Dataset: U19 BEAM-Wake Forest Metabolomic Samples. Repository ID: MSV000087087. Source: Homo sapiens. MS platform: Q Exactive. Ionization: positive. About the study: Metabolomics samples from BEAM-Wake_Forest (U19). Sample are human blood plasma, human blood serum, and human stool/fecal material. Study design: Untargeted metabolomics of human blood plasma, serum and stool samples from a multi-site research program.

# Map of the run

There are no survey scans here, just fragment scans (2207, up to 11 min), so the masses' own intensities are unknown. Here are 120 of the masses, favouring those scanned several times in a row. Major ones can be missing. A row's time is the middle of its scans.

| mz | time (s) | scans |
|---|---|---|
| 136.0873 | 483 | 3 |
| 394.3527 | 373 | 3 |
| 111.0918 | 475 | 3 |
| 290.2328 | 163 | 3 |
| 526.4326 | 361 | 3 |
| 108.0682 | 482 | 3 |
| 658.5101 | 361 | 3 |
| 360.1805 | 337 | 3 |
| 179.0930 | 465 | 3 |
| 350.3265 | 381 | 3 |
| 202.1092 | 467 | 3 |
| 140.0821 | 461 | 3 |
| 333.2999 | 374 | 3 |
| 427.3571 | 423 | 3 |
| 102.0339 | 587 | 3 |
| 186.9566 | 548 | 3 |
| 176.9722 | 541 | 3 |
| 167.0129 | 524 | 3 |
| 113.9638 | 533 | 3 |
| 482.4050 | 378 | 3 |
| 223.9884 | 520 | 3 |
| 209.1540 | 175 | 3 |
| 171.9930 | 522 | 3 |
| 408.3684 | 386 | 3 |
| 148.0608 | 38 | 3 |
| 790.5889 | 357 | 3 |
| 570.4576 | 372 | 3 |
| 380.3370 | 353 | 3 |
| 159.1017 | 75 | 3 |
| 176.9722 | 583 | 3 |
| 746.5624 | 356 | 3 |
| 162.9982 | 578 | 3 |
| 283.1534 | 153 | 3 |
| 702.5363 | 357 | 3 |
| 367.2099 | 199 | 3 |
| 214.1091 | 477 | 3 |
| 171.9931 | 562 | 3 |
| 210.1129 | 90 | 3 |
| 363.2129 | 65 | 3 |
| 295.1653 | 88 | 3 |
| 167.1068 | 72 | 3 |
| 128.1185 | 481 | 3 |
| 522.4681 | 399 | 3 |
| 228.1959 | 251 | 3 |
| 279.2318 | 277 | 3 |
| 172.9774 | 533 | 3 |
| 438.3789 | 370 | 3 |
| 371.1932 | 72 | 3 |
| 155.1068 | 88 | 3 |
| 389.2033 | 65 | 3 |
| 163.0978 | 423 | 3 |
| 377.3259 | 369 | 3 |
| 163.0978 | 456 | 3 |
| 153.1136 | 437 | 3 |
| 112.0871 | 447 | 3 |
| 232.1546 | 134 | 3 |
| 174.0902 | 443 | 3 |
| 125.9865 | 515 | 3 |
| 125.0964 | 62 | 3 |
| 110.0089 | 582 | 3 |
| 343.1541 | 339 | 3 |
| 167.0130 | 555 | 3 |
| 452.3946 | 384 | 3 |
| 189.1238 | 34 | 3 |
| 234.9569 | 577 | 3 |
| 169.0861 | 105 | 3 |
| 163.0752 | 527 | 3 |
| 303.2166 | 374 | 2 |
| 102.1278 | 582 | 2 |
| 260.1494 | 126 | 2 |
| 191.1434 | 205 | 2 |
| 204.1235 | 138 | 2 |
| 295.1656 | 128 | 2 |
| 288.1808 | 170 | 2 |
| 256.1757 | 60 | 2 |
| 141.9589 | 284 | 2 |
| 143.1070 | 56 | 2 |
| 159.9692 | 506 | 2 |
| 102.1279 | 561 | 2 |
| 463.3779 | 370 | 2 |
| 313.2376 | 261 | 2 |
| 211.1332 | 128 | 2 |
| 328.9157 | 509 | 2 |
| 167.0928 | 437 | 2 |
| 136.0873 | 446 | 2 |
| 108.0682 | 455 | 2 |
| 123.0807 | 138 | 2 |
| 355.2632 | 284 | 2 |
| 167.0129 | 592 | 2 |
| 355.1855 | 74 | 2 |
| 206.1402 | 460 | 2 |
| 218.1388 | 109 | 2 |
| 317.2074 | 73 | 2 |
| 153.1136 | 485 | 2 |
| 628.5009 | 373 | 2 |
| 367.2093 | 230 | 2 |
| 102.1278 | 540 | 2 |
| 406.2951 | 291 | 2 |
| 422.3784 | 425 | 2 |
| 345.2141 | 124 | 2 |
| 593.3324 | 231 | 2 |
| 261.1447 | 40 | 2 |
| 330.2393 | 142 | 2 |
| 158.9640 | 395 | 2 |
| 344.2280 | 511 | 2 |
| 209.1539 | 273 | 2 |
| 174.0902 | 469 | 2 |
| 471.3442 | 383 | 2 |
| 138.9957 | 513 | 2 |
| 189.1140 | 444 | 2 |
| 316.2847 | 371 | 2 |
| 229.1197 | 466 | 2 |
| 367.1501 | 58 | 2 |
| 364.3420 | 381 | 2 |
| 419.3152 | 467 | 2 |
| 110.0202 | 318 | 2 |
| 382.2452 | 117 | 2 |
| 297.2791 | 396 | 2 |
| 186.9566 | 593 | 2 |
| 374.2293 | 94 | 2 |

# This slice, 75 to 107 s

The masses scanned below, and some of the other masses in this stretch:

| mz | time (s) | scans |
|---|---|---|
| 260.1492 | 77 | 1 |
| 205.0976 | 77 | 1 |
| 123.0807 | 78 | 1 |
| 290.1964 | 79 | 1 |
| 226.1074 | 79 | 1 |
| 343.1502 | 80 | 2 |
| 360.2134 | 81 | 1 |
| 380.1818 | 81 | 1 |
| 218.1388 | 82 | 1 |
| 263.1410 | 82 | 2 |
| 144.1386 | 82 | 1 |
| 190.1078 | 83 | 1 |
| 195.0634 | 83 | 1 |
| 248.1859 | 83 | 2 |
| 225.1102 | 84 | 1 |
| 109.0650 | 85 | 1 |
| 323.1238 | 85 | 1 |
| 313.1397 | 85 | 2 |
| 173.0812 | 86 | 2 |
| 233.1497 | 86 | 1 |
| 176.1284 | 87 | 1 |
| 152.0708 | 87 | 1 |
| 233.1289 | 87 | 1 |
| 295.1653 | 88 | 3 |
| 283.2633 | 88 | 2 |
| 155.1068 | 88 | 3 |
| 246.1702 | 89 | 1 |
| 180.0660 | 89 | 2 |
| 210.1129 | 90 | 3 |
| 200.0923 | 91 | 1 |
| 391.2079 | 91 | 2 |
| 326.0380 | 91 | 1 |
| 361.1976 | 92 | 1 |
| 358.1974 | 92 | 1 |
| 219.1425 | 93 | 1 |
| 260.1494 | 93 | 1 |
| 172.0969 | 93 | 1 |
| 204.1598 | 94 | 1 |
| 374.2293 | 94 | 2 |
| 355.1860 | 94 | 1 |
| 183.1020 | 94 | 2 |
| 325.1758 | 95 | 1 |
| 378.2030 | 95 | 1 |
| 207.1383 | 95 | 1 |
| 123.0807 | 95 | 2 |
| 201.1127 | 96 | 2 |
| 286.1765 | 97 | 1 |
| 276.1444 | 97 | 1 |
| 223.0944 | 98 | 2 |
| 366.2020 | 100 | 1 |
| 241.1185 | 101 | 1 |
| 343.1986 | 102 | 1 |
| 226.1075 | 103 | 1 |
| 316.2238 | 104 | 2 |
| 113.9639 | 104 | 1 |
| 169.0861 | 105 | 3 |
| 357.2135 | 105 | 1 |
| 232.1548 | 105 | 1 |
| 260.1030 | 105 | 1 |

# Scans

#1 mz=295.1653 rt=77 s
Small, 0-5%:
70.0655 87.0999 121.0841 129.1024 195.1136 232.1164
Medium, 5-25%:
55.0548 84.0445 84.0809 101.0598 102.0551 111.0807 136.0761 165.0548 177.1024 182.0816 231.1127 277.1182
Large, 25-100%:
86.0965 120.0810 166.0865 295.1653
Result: [M+H]+ of C15H22N2O4; a weak lead is H-Leu-Tyr-OH, CC(C)CC(N)C(=O)NC(Cc1ccc(O)cc1)C(=O)O or something close to it. Likely class: Carboxylic acids and derivatives.
Peaks: m/z 295.1653 C15H23N2O4+ (precursor); m/z 231.1127 C13H15N2O2+; m/z 195.1136 C10H15N2O2+; m/z 182.0816 C9H12NO3+; m/z 177.1024 C10H13N2O+; m/z 166.0865 C9H12NO2+; m/z 165.0548 C9H9O3+; m/z 136.0761 C8H10NO+; m/z 129.1024 C6H13N2O+; m/z 120.0810 C8H10N+; m/z 111.0807 C7H11O+; m/z 102.0551 C4H8NO2+; m/z 101.0598 C5H9O2+; m/z 86.0965 C5H12N+; m/z 84.0809 C5H10N+; m/z 84.0445 C4H6NO+; m/z 55.0548 C4H7+

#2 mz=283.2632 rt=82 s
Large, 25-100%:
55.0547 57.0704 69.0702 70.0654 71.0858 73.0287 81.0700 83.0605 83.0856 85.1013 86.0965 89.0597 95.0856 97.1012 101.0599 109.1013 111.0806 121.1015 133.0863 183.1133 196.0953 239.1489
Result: Fragments with one fitting formula: 111.0806 C7H11O+, 109.1013 C8H13+, 101.0599 C5H9O2+, 97.1012 C7H13+, 95.0856 C7H11+, 89.0597 C4H9O2+, 85.1013 C6H13+, 83.0856 C6H11+, 83.0605 C4H7N2+, 81.0700 C6H9+, 73.0287 C3H5O2+, 71.0858 C5H11+, 70.0654 C4H8N+, 69.0702 C5H9+, 57.0704 C4H9+, 55.0547 C4H7+. Commonly read as 89.0597 (polyethylene glycol unit), 70.0654 (proline immonium), though other structures fit. No formula scored well. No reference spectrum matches.

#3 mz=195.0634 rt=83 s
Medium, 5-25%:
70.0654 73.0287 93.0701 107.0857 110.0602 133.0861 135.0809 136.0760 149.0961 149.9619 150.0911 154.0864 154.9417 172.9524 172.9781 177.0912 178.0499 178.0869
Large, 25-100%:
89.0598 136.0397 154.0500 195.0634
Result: Fragments with one fitting formula: 154.0500 C7H8NO3+, 93.0701 C7H9+, 89.0598 C4H9O2+, 73.0287 C3H5O2+. Commonly read as 89.0598 (polyethylene glycol unit), though other structures fit. No formula scored well. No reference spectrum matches.

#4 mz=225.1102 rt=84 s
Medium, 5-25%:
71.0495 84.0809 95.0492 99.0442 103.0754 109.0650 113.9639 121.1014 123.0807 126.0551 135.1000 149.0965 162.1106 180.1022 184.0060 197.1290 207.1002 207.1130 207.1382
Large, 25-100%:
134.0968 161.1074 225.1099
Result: Fragments with one fitting formula: 161.1074 C10H13N2+, 134.0968 C9H12N+, 103.0754 C5H11O2+, 99.0442 C5H7O2+, 95.0492 C6H7O+, 84.0809 C5H10N+, 71.0495 C4H7O+. No formula scored well. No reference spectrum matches.

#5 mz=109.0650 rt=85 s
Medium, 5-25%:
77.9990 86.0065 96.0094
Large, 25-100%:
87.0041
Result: Ion formula C7H9O+; adduct and structure open. Possibly formed in the source. Some main peaks are unassigned, so the spectrum may be mixed.

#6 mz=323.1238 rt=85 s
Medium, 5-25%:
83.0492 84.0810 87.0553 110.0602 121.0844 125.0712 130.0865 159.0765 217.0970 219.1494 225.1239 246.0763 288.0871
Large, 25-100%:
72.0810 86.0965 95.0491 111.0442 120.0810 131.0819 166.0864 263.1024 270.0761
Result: Tentative composition C15H19N2O6+.
Peaks: m/z 288.0871 C15H14NO5+; m/z 270.0761 C15H12NO4+; m/z 263.1024 C13H15N2O4+; m/z 246.0763 C13H12NO4+; m/z 225.1239 C11H17N2O3+; m/z 217.0970 C12H13N2O2+; m/z 166.0864 C9H12NO2+; m/z 159.0765 C6H11N2O3+; m/z 131.0819 C5H11N2O2+; m/z 130.0865 C6H12NO2+; m/z 125.0712 C6H9N2O+; m/z 120.0810 C8H10N+; m/z 111.0442 C6H7O2+; m/z 110.0602 C6H8NO+; m/z 95.0491 C6H7O+; m/z 87.0553 C3H7N2O+; m/z 86.0965 C5H12N+; m/z 84.0810 C5H10N+; m/z 83.0492 C5H7O+; m/z 72.0810 C4H10N+

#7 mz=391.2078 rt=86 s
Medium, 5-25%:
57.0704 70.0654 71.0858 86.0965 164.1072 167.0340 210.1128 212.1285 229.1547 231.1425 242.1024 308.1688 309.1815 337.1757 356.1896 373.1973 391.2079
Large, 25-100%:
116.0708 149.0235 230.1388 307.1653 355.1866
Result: C17H31N2O8+; most likely C17H30N2O8 as [M+H]+. No structure assigned. Likely class: Carboxylic acids and derivatives. This scan alone may not settle the call.
Chance of each structure for C17H30N2O8 [M+H]+: 12% CC(C)CC(NCC(=O)C(O)C(O)C(O)CO)C(=O)N1CCCC1C(=O)O (in silico); 88% something else
Peaks: m/z 391.2079 C17H31N2O8+ (precursor); m/z 373.1973 C17H29N2O7+; m/z 355.1866 C17H27N2O6+; m/z 337.1757 C17H25N2O5+; m/z 309.1815 C16H25N2O4+; m/z 307.1653 C16H23N2O4+; m/z 242.1024 C11H16NO5+; m/z 230.1388 C11H20NO4+; m/z 229.1547 C11H21N2O3+; m/z 212.1285 C11H18NO3+; m/z 210.1128 C11H16NO3+; m/z 167.0340 C8H7O4+; m/z 164.1072 C10H14NO+; m/z 149.0235 C8H5O3+; m/z 116.0708 C5H10NO2+; m/z 86.0965 C5H12N+; m/z 71.0858 C5H11+; m/z 70.0654 C4H8N+; m/z 57.0704 C4H9+

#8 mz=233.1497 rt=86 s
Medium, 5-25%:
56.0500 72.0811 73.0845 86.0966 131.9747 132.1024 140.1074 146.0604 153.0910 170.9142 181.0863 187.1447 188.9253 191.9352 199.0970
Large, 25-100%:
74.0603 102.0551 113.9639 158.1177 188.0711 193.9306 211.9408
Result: C10H21N2O4+; most likely C10H20N2O4 as [M+H]+. No structure assigned. Some main peaks are unassigned, so the spectrum may be mixed.

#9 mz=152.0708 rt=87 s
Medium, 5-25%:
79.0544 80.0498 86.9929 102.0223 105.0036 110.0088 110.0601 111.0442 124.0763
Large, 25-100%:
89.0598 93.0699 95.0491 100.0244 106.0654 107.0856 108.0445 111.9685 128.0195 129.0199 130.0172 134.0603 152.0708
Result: Ion formula C8H10NO2+; adduct and structure open. Possibly formed in the source.

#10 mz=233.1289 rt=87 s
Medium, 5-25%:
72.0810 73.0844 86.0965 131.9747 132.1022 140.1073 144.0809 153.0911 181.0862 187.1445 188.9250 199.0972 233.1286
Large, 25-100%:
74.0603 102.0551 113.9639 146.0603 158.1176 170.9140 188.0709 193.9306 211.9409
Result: Likely 2-(dimethylamino)-3-(1H-indol-3-yl)propanoic acid, CN(C)C(Cc1c[nH]c2ccccc12)C(=O)O (C13H16N2O2, [M+H]+).

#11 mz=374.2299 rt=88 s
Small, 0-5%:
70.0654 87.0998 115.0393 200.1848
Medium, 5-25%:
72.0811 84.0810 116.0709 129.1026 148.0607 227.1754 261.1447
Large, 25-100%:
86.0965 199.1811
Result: [M+H]+ of C17H31N3O6; a weak lead is Ile-Ile-Glu, CCC(C)C(N)C(=O)NC(C(=O)NC(CCC(=O)O)C(=O)O)C(C)CC or something close to it.
Chance of each structure for C17H31N3O6 [M+H]+: 16% Ile-Ile-Glu, CCC(C)C(N)C(=O)NC(C(=O)NC(CCC(=O)O)C(=O)O)C(C)CC; 10% Leu-Leu-Glu, CC(C)CC(N)C(=O)NC(CC(C)C)C(=O)NC(CCC(=O)O)C(=O)O; 7% Ile-Leu-Glu, CCC(C)C(N)C(=O)NC(CC(C)C)C(=O)NC(CCC(=O)O)C(=O)O; 5% Leu-Ile-Glu, CCC(C)C(NC(=O)C(N)CC(C)C)C(=O)NC(CCC(=O)O)C(=O)O; 62% something else
Peaks: m/z 261.1447 C11H21N2O5+; m/z 227.1754 C12H23N2O2+; m/z 199.1811 C11H23N2O+; m/z 148.0607 C5H10NO4+; m/z 129.1026 C6H13N2O+; m/z 116.0709 C5H10NO2+; m/z 86.0965 C5H12N+; m/z 84.0810 C5H10N+; m/z 72.0811 C4H10N+; m/z 70.0654 C4H8N+

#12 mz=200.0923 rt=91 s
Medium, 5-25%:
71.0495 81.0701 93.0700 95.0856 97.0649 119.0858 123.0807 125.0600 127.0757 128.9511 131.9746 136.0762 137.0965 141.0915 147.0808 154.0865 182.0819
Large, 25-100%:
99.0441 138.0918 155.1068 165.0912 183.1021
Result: Tentative composition C9H14NO4+. The call may need more than this one scan.
Peaks: m/z 182.0819 C9H12NO3+; m/z 154.0865 C8H12NO2+; m/z 141.0915 C8H13O2+; m/z 138.0918 C8H12NO+; m/z 136.0762 C8H10NO+; m/z 127.0757 C7H11O2+; m/z 125.0600 C7H9O2+; m/z 123.0807 C8H11O+; m/z 99.0441 C5H7O2+; m/z 97.0649 C6H9O+; m/z 95.0856 C7H11+; m/z 93.0700 C7H9+; m/z 81.0701 C6H9+; m/z 71.0495 C4H7O+

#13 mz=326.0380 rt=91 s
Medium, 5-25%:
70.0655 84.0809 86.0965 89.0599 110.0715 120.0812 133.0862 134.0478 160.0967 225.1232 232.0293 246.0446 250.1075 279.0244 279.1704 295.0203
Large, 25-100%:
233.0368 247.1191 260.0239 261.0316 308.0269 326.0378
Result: Tentatively Urothion, CSc1c(C(O)CO)sc2nc3nc(N)[nH]c(=O)c3nc12 (C11H11N5O3S2, [M+H]+).
Chance of each structure for C11H11N5O3S2 [M+H]+: 70% Urothion, CSc1c(C(O)CO)sc2nc3nc(N)[nH]c(=O)c3nc12; 30% something else
Peaks: m/z 326.0378 C11H12N5O3S2+ (precursor); m/z 308.0269 C11H10N5O2S2+; m/z 295.0203 C10H9N5O2S2+•; m/z 279.0244 C10H9N5OS2+•; m/z 261.0316 C10H7N5O2S+•; m/z 260.0239 C10H6N5O2S+; m/z 246.0446 C10H8N5OS+; m/z 233.0368 C9H7N5OS+•; m/z 232.0293 C9H6N5OS+; m/z 134.0478 C7H6N2O+•; m/z 120.0812 C8H10N+; m/z 110.0715 C5H8N3+; m/z 70.0655 C4H8N+

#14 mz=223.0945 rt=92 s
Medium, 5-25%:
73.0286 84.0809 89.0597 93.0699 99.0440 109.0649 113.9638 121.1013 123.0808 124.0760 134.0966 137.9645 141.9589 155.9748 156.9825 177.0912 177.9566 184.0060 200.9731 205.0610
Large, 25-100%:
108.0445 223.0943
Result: Fragments with one fitting formula: 123.0808 C8H11O+, 121.1013 C9H13+, 109.0649 C7H9O+, 99.0440 C5H7O2+, 93.0699 C7H9+, 89.0597 C4H9O2+, 84.0809 C5H10N+, 73.0286 C3H5O2+. Commonly read as 89.0597 (polyethylene glycol unit), 84.0809 (lysine or pipecolate immonium), though other structures fit. No formula scored well. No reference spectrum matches.

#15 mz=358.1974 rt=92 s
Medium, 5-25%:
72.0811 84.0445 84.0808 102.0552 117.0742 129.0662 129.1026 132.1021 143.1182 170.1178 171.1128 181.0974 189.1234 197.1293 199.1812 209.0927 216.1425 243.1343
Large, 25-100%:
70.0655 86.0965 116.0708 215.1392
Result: [M+H]+ of C16H27N3O6; a weak lead is Glu-Ile-Pro, CCC(C)C(NC(=O)C(N)CCC(=O)O)C(=O)N1CCCC1C(=O)O or something close to it. Likely class: Carboxylic acids and derivatives.
Chance of each structure for C16H27N3O6 [M+H]+: 24% Glu-Ile-Pro, CCC(C)C(NC(=O)C(N)CCC(=O)O)C(=O)N1CCCC1C(=O)O; 11% Glu-Leu-Pro, CC(C)CC(NC(=O)C(N)CCC(=O)O)C(=O)N1CCCC1C(=O)O; 65% something else
Peaks: m/z 243.1343 C11H19N2O4+; m/z 215.1392 C10H19N2O3+; m/z 209.0927 C10H13N2O3+; m/z 199.1812 C11H23N2O+; m/z 197.1293 C10H17N2O2+; m/z 189.1234 C8H17N2O3+; m/z 181.0974 C9H13N2O2+; m/z 171.1128 C8H15N2O2+; m/z 170.1178 C9H16NO2+; m/z 143.1182 C7H15N2O+; m/z 132.1021 C6H14NO2+; m/z 129.1026 C6H13N2O+; m/z 129.0662 C5H9N2O2+; m/z 116.0708 C5H10NO2+; m/z 102.0552 C4H8NO2+; m/z 86.0965 C5H12N+; m/z 84.0808 C5H10N+; m/z 84.0445 C4H6NO+; m/z 72.0811 C4H10N+; m/z 70.0655 C4H8N+

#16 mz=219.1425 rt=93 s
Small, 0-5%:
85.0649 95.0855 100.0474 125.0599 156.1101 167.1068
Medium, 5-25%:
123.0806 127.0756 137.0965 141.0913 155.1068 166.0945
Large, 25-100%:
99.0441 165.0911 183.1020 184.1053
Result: C10H20NO4+; most likely C10H16O4 as [M+NH4]+. No structure assigned. What was isolated is the M+1 isotope of that ion.

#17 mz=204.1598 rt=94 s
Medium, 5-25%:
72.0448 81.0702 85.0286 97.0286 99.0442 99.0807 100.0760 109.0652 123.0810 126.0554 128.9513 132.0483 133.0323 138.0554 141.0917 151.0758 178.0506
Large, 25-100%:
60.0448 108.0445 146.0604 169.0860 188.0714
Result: Tentative composition C10H22NO3+. This scan alone may not settle the call.

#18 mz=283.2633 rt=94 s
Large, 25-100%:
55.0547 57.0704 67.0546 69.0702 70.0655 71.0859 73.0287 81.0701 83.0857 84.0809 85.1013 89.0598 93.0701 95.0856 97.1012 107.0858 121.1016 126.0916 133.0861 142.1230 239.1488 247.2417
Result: Neutral losses: 2 H2O to 247.2417. Fragments with one fitting formula: 97.1012 C7H13+, 95.0856 C7H11+, 89.0598 C4H9O2+, 85.1013 C6H13+, 83.0857 C6H11+, 81.0701 C6H9+, 73.0287 C3H5O2+, 71.0859 C5H11+, 70.0655 C4H8N+, 69.0702 C5H9+, 67.0546 C5H7+, 57.0704 C4H9+, 55.0547 C4H7+. Commonly read as 89.0598 (polyethylene glycol unit), 70.0655 (proline immonium), though other structures fit. No formula scored well. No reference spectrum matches.

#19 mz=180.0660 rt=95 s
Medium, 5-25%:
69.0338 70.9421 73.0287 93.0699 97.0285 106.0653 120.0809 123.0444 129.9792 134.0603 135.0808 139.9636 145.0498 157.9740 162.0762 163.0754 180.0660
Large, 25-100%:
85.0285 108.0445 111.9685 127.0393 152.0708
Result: Neutral losses: CO to 152.0708, CH2O2 to 134.0603, C2H2O3 to 106.0653. Fragments with one fitting formula: 152.0708 C8H10NO2+, 127.0393 C6H7O3+, 123.0444 C7H7O2+, 120.0809 C8H10N+, 108.0445 C6H6NO+, 106.0653 C7H8N+, 97.0285 C5H5O2+, 93.0699 C7H9+, 85.0285 C4H5O2+, 73.0287 C3H5O2+, 69.0338 C4H5O+. Commonly read as 120.0809 (phenylalanine immonium), though other structures fit. No formula scored well. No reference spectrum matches.

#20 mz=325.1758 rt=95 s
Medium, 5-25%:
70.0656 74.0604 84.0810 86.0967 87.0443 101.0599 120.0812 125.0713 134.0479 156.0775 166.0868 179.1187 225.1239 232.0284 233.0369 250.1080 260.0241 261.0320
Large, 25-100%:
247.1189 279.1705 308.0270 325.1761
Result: Tentative composition C16H25N2O5+.
Peaks: m/z 325.1761 C16H25N2O5+ (precursor); m/z 279.1705 C15H23N2O3+; m/z 250.1080 C13H16NO4+; m/z 225.1239 C11H17N2O3+; m/z 179.1187 C10H15N2O+; m/z 166.0868 C9H12NO2+; m/z 134.0479 C7H6N2O+•; m/z 125.0713 C6H9N2O+; m/z 120.0812 C8H10N+; m/z 101.0599 C5H9O2+; m/z 87.0443 C4H7O2+; m/z 86.0967 C5H12N+; m/z 84.0810 C5H10N+; m/z 74.0604 C3H8NO+; m/z 70.0656 C4H8N+

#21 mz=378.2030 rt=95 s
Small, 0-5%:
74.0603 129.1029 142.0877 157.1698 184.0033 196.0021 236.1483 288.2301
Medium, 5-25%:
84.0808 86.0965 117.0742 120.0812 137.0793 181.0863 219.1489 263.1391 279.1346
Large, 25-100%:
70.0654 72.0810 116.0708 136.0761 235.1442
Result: C19H28N3O5+; most likely C19H27N3O5 as [M+H]+. No structure assigned. Likely class: Carboxylic acids and derivatives.
Chance of each structure for C19H27N3O5 [M+H]+: 27% Val-Tyr-Pro, CC(C)C(N)C(=O)NC(Cc1ccc(O)cc1)C(=O)N1CCCC1C(=O)O; 20% Tyr-Val-Pro, CC(C)C(NC(=O)C(N)Cc1ccc(O)cc1)C(=O)N1CCCC1C(=O)O; 53% something else
Peaks: m/z 279.1346 C14H19N2O4+; m/z 263.1391 C14H19N2O3+; m/z 235.1442 C13H19N2O2+; m/z 219.1489 C13H19N2O+; m/z 181.0863 C10H13O3+; m/z 157.1698 C9H21N2+; m/z 136.0761 C8H10NO+; m/z 129.1029 C6H13N2O+; m/z 120.0812 C8H10N+; m/z 116.0708 C5H10NO2+; m/z 86.0965 C5H12N+; m/z 84.0808 C5H10N+; m/z 72.0810 C4H10N+; m/z 70.0654 C4H8N+

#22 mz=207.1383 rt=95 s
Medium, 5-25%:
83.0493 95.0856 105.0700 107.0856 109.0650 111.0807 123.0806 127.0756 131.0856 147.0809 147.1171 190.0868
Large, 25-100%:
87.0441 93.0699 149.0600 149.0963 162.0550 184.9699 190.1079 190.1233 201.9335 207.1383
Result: Neutral losses: C2H4O2 to 147.1171. Fragments with one fitting formula: 149.0963 C10H13O+, 147.1171 C11H15+, 131.0856 C10H11+, 127.0756 C7H11O2+, 123.0806 C8H11O+, 111.0807 C7H11O+, 109.0650 C7H9O+, 107.0856 C8H11+, 105.0700 C8H9+, 95.0856 C7H11+, 93.0699 C7H9+, 87.0441 C4H7O2+, 83.0493 C5H7O+. No formula scored well. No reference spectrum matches.

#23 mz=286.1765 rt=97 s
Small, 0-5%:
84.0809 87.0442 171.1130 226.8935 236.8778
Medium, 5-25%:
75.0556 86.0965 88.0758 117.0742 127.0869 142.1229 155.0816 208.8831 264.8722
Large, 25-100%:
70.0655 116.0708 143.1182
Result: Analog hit: H-Ile-Pro-OH | CCC(C)C(N)C(=O)N1CCCC1C(=O)O | [M+H]+ | delta +57.0215 | +C2H3NO. So [M+H]+ of C13H23N3O4. The formula is firmer than the structure.
Peaks: m/z 143.1182 C7H15N2O+; m/z 127.0869 C6H11N2O+; m/z 116.0708 C5H10NO2+; m/z 86.0965 C5H12N+; m/z 70.0655 C4H8N+

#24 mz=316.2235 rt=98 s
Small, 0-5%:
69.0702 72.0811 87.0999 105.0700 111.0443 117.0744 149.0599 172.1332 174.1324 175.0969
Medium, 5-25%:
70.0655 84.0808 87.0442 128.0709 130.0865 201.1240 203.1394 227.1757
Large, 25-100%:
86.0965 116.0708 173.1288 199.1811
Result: C15H30N3O4+; most likely C15H29N3O4 as [M+H]+. No structure assigned.
Peaks: m/z 227.1757 C12H23N2O2+; m/z 203.1394 C9H19N2O3+; m/z 201.1240 C9H17N2O3+; m/z 199.1811 C11H23N2O+; m/z 175.0969 C8H15O4+; m/z 173.1288 C8H17N2O2+; m/z 130.0865 C6H12NO2+; m/z 128.0709 C6H10NO2+; m/z 116.0708 C5H10NO2+; m/z 111.0443 C6H7O2+; m/z 87.0442 C4H7O2+; m/z 86.0965 C5H12N+; m/z 84.0808 C5H10N+; m/z 72.0811 C4H10N+; m/z 70.0655 C4H8N+

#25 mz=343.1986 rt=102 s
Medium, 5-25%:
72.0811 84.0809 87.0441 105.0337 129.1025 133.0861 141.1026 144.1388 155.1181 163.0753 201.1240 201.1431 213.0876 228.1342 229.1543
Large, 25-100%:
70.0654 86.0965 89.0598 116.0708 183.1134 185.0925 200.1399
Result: C15H27N4O5+; most likely C15H26N4O5 as [M+H]+. No structure assigned. Likely class: Carboxylic acids and derivatives.
Chance of each structure for C15H26N4O5 [M+H]+: 11% Asn-Ile-Pro, CCC(C)C(NC(=O)C(N)CC(N)=O)C(=O)N1CCCC1C(=O)O; 6% Asn-Leu-Pro, CC(C)CC(NC(=O)C(N)CC(N)=O)C(=O)N1CCCC1C(=O)O; 83% something else
Peaks: m/z 229.1543 C11H21N2O3+; m/z 228.1342 C10H18N3O3+; m/z 213.0876 C9H13N2O4+; m/z 201.1240 C9H17N2O3+; m/z 200.1399 C9H18N3O2+; m/z 185.0925 C8H13N2O3+; m/z 183.1134 C9H15N2O2+; m/z 163.0753 C10H11O2+; m/z 155.1181 C8H15N2O+; m/z 144.1388 C8H18NO+; m/z 141.1026 C7H13N2O+; m/z 133.0861 C6H13O3+; m/z 129.1025 C6H13N2O+; m/z 116.0708 C5H10NO2+; m/z 105.0337 C7H5O+; m/z 89.0598 C4H9O2+; m/z 87.0441 C4H7O2+; m/z 86.0965 C5H12N+; m/z 84.0809 C5H10N+; m/z 72.0811 C4H10N+; m/z 70.0654 C4H8N+

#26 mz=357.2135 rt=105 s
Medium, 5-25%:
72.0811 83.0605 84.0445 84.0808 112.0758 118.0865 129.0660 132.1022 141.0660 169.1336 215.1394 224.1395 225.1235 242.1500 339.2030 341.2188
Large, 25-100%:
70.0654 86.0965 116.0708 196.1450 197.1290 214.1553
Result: C16H29N4O5+; most likely C16H28N4O5 as [M+H]+. No structure assigned. Likely class: Carboxylic acids and derivatives.
Chance of each structure for C16H28N4O5 [M+H]+: 46% Gln-Leu-Pro, CC(C)CC(NC(=O)C(N)CCC(N)=O)C(=O)N1CCCC1C(=O)O; 12% Gln-Ile-Pro, CCC(C)C(NC(=O)C(N)CCC(N)=O)C(=O)N1CCCC1C(=O)O; 42% something else
Peaks: m/z 339.2030 C16H27N4O4+; m/z 242.1500 C11H20N3O3+; m/z 225.1235 C11H17N2O3+; m/z 224.1395 C11H18N3O2+; m/z 215.1394 C10H19N2O3+; m/z 214.1553 C10H20N3O2+; m/z 197.1290 C10H17N2O2+; m/z 196.1450 C10H18N3O+; m/z 169.1336 C9H17N2O+; m/z 141.0660 C6H9N2O2+; m/z 132.1022 C6H14NO2+; m/z 129.0660 C5H9N2O2+; m/z 118.0865 C5H12NO2+; m/z 116.0708 C5H10NO2+; m/z 112.0758 C6H10NO+; m/z 86.0965 C5H12N+; m/z 84.0808 C5H10N+; m/z 84.0445 C4H6NO+; m/z 83.0605 C4H7N2+; m/z 72.0811 C4H10N+; m/z 70.0654 C4H8N+

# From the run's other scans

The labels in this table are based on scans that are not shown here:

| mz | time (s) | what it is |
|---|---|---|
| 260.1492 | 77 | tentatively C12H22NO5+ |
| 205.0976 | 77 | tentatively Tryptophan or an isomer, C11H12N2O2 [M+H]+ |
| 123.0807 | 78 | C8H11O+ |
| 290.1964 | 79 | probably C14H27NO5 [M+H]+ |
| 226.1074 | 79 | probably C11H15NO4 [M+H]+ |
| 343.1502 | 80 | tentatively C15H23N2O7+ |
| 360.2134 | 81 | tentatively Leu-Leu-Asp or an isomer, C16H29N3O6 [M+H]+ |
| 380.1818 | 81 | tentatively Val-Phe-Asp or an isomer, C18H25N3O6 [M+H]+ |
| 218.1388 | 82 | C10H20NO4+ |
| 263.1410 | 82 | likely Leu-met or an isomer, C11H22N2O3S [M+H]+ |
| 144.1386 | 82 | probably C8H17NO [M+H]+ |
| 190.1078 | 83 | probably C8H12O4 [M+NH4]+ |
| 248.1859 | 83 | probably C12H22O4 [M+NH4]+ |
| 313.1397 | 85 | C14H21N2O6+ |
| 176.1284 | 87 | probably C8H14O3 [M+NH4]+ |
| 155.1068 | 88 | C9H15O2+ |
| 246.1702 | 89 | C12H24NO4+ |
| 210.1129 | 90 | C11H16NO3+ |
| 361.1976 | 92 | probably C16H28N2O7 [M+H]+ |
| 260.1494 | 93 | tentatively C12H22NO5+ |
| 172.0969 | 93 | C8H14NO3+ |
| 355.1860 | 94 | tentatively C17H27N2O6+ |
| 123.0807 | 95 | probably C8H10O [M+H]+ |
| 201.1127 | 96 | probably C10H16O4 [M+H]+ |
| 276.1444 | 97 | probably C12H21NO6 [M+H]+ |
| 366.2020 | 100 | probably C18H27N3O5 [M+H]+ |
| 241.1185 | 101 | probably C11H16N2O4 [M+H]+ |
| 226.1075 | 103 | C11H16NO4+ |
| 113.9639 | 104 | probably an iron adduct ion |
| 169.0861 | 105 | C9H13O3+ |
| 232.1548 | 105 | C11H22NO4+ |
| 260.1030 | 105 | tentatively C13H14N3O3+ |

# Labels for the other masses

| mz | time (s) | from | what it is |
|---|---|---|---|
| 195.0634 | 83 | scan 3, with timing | probably [M+Na]+ of the molecule that gives 190.1078 (C8H12O4) |
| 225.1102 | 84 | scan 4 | unassigned |
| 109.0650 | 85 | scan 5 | probably C7H9O+ (the spectrum may be mixed) |
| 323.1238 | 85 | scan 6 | tentatively C15H19N2O6+ |
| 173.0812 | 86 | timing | probably [M+H]+ of the molecule that gives 190.1078 (C8H12O4) |
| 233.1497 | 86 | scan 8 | probably C10H20N2O4 [M+H]+ (the spectrum may be mixed) |
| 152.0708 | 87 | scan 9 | probably C8H10NO2+ |
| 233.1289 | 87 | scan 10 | likely 2-(dimethylamino)-3-(1H-indol-3-yl)propanoic acid, C13H16N2O2 [M+H]+ |
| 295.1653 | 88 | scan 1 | tentatively H-Leu-Tyr-OH or an isomer, C15H22N2O4 [M+H]+ |
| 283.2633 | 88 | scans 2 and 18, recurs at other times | unassigned (perhaps background, or a peak's tail) |
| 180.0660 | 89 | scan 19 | unassigned |
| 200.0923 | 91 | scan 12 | tentatively C9H14NO4+ |
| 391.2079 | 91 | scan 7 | probably C17H30N2O8 [M+H]+ |
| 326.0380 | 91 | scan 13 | tentatively Urothion, C11H11N5O3S2 [M+H]+ |
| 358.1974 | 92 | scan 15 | tentatively Glu-Ile-Pro or an isomer, C16H27N3O6 [M+H]+ |
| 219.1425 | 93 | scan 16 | perhaps an isotope peak of C10H20NO4+ |
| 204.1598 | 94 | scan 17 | tentatively C10H22NO3+ |
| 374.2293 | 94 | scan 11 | tentatively Ile-Ile-Glu or an isomer, C17H31N3O6 [M+H]+ |
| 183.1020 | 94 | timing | probably [M+H-H2O]+ of the molecule that gives 201.1127 (C10H16O4) |
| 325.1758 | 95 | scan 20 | tentatively C16H25N2O5+ |
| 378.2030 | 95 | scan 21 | probably C19H27N3O5 [M+H]+ |
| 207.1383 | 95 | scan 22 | unassigned |
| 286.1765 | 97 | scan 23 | probably C13H23N3O4 [M+H]+ |
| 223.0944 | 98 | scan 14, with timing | probably [M+Na]+ of the molecule that gives 201.1127 (C10H16O4) |
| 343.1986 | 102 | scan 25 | probably C15H26N4O5 [M+H]+ |
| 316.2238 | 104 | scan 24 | probably C15H29N3O4 [M+H]+ |
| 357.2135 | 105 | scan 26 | probably C16H28N4O5 [M+H]+ |

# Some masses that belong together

- At 83 s, 3 masses probably come from one molecule, C8H12O4: 190.1078 [M+NH4]+, 173.0812 [M+H]+ and 195.0634 [M+Na]+.
- At 96 s, 3 masses probably come from one molecule, C10H16O4: 201.1127 [M+H]+, 223.0944 [M+Na]+ and 183.1020 [M+H-H2O]+.